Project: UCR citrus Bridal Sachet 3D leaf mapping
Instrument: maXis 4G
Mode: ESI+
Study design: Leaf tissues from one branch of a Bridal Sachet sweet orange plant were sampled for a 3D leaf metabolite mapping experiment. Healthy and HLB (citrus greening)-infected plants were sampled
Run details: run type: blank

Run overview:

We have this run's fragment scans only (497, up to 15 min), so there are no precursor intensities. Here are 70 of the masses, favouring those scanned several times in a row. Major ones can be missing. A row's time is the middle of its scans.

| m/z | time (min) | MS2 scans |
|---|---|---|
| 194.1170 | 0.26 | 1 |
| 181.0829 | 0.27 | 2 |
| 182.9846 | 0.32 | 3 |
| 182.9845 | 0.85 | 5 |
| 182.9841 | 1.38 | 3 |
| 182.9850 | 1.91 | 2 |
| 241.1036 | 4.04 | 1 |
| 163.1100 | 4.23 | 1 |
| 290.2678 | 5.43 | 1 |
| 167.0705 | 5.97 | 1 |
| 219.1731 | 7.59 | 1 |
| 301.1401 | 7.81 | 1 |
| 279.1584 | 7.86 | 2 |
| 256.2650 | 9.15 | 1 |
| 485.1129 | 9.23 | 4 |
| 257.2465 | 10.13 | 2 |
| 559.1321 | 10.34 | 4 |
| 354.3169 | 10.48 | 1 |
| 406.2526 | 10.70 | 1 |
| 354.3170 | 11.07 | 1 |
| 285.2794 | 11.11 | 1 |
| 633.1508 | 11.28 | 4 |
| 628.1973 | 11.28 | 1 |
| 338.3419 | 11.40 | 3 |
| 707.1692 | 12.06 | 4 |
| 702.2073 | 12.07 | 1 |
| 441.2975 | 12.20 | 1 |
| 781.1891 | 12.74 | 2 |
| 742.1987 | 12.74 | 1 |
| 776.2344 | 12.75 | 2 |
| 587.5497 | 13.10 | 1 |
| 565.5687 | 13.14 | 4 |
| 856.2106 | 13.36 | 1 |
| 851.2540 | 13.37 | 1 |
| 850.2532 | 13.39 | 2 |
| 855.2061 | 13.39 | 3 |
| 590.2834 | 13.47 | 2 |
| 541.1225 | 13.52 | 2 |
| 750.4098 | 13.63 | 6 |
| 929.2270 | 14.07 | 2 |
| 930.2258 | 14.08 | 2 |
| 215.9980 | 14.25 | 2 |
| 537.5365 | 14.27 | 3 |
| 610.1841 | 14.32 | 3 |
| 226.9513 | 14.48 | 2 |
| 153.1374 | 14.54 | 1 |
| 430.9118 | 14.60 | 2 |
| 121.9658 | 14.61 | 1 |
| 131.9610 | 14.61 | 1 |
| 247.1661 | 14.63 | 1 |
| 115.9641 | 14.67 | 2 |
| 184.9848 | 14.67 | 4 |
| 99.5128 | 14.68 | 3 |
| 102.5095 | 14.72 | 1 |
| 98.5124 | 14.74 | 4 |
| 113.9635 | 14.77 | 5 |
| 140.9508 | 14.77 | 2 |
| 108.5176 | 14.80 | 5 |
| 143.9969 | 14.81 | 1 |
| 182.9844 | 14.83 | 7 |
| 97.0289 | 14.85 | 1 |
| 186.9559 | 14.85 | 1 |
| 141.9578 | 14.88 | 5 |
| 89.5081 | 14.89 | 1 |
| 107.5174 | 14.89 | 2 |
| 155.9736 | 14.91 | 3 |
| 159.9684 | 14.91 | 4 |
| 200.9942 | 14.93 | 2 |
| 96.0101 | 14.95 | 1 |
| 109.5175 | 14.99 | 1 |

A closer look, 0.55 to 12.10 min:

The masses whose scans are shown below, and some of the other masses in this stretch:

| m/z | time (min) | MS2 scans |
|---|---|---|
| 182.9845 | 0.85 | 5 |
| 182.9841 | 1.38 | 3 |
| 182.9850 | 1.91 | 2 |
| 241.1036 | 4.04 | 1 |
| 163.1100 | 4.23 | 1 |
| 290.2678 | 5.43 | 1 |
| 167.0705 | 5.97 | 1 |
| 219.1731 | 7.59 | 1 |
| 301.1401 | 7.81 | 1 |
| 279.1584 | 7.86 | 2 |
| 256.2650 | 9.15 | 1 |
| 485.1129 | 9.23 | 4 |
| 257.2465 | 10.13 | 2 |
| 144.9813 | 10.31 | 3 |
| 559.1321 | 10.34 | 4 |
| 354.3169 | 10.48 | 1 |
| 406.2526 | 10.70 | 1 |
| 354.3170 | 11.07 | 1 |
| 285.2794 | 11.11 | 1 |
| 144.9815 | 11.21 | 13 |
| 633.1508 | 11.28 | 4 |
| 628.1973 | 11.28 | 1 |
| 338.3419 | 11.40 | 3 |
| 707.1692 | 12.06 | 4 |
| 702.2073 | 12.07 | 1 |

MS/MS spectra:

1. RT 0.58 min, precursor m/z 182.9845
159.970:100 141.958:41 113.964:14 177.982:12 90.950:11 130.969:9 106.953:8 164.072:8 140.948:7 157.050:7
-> Reads as inorganic or metal-containing ion. A better scan would help confirm this. Confidence 0.78.

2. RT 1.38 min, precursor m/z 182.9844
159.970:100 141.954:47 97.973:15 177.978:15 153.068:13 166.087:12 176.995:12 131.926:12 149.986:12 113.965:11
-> Reads as inorganic or metal-containing ion. A better scan would help confirm this. Confidence 0.78.

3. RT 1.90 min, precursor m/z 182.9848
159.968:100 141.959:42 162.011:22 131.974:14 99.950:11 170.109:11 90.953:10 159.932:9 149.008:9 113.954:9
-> Reads as inorganic or metal-containing ion. Confidence 0.80.

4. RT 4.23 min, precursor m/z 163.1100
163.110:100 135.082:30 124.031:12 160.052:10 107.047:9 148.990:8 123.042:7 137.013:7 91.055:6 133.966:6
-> The ion is C11H15O+. A better scan would help confirm this.

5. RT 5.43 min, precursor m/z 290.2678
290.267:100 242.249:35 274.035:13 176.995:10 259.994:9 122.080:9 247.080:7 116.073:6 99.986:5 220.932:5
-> The ion is C16H36NO3+. A better scan would help confirm this.

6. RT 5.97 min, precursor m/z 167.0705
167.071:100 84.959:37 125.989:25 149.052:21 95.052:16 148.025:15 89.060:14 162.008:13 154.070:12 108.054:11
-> Best ion formula, uncertain: C9H11O3+. A better scan would help confirm this. Some main peaks are unassigned, so the spectrum may be mixed.

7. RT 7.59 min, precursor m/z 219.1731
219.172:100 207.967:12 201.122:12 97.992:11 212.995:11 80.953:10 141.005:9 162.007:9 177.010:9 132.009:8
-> Best ion formula, uncertain: C15H23O+. A better scan would help confirm this.

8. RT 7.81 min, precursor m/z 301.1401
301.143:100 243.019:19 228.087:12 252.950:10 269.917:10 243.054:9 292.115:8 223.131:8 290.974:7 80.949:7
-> Best ion formula, uncertain: C16H22NaO4+. A better scan would help confirm this.

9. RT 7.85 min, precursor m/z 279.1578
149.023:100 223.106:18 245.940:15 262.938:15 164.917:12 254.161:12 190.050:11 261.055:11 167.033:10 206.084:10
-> Likely formula C16H22O4 ([M+H]+, ion C16H23O4+). Confidence 0.90.
Possible structures for C16H22O4 [M+H]+ (probability): 0.22 Dibutyl phthalate, CCCCOC(=O)c1ccccc1C(=O)OCCCC | 0.04 2-O-butan-2-yl 1-O-butyl benzene-1,2-dicarboxylate, CCCCOC(=O)c1ccccc1C(=O)OC(C)CC | 0.03 Diisobutyl phthalate, CC(C)COC(=O)c1ccccc1C(=O)OCC(C)C | 0.71 other
Peak formulas, by exact mass: 149.023 C8H5O3+ | 167.033 C8H7O4+

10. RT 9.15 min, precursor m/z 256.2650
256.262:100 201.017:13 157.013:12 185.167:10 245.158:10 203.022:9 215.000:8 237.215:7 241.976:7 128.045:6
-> Best ion formula, uncertain: C16H34NO+. A better scan would help confirm this.

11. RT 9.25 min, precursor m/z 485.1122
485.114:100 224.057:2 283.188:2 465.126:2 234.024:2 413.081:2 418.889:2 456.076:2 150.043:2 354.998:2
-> Best ion formula, uncertain: C23H21F3N2NaO3S+. This ion alone may not settle the call.

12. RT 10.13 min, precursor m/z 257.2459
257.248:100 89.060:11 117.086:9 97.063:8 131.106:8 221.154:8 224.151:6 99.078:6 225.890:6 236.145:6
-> Best ion formula, uncertain: C16H33O2+.

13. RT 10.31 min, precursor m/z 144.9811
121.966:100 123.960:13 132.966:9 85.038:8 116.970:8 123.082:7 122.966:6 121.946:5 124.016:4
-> Reads as inorganic or metal-containing ion. Confidence 0.80.

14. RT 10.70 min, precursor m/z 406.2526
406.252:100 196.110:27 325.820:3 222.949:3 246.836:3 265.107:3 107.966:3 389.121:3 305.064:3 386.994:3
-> Likely diAMS, CC(C)(c1ccccc1)c1ccc(Nc2ccc(C(C)(C)c3ccccc3)cc2)cc1 (C30H31N, [M+H]+). A better scan would help confirm this. Confidence 0.72.
Possible structures for C30H31N [M+H]+ (probability): 0.72 diAMS, CC(C)(c1ccccc1)c1ccc(Nc2ccc(C(C)(C)c3ccccc3)cc2)cc1 | 0.28 other
Peak formulas, by exact mass: 196.110 C14H14N+ | 406.252 C30H32N+ precursor

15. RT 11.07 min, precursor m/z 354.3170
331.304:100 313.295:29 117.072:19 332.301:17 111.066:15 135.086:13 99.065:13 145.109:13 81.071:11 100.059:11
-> Unknown.

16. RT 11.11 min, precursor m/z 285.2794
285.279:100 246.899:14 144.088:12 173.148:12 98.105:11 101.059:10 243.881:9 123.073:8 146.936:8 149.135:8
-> Best ion formula, uncertain: C18H37O2+. A better scan would help confirm this.

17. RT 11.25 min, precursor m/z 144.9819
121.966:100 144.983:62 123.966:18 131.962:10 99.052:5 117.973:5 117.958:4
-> Reads as inorganic or metal-containing ion. Confidence 0.80.

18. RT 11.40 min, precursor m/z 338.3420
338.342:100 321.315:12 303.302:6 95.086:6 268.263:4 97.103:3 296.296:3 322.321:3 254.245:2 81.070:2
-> Probably FA 22:1 amide, C22H43NO, as [M+H]+. Confidence 0.75.
Peak formulas, by exact mass: 81.070 C6H9+ | 95.086 C7H11+ | 254.245 C16H32NO+ loss of C6H12 | 268.263 C17H34NO+ loss of C5H10 | 296.296 C19H38NO+ loss of C3H6 | 303.302 C22H39+ loss of H2O + NH3 | 321.315 C22H41O+ loss of NH3 | 338.342 C22H44NO+ precursor

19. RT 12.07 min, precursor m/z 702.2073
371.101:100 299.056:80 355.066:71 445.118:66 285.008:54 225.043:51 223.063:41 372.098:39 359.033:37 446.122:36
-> Reads as siloxane background ion. Confidence 0.95.

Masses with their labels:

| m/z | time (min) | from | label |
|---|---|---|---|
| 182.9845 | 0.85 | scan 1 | probably an inorganic or metal-containing ion |
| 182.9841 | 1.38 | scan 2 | probably an inorganic or metal-containing ion |
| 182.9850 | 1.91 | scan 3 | probably an inorganic or metal-containing ion |
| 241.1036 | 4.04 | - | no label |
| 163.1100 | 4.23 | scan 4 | probably C11H15O+ |
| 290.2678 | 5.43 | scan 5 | probably C16H36NO3+ |
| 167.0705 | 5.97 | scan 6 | tentatively C9H11O3+ (the spectrum may be mixed) |
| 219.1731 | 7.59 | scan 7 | tentatively C15H23O+ |
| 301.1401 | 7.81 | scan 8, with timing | probably [M+Na]+ of the molecule that gives 279.1584 (C16H22O4) |
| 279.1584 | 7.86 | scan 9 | probably C16H22O4 [M+H]+ |
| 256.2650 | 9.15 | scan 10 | tentatively C16H34NO+ |
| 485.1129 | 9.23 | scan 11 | tentatively C23H21F3N2NaO3S+ |
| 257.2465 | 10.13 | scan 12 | tentatively C16H33O2+ |
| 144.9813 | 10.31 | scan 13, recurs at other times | probably an inorganic or metal-containing ion (perhaps background, or a peak's tail) |
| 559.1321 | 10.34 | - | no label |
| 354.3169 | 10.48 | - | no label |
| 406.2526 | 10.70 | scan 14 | likely diAMS, C30H31N [M+H]+, usually a lab contaminant |
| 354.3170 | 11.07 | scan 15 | no label |
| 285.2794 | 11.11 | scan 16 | tentatively C18H37O2+ |
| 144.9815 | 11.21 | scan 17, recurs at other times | probably an inorganic or metal-containing ion (perhaps background, or a peak's tail) |
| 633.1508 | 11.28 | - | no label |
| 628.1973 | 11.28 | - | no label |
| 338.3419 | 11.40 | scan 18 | likely FA 22:1 amide, C22H43NO [M+H]+, usually a lab contaminant |
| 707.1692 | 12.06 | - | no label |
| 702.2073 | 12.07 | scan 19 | probably a siloxane background ion |

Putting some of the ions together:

- At 7.86 min, 2 masses probably come from one molecule, C16H22O4: 279.1584 [M+H]+ and 301.1401 [M+Na]+.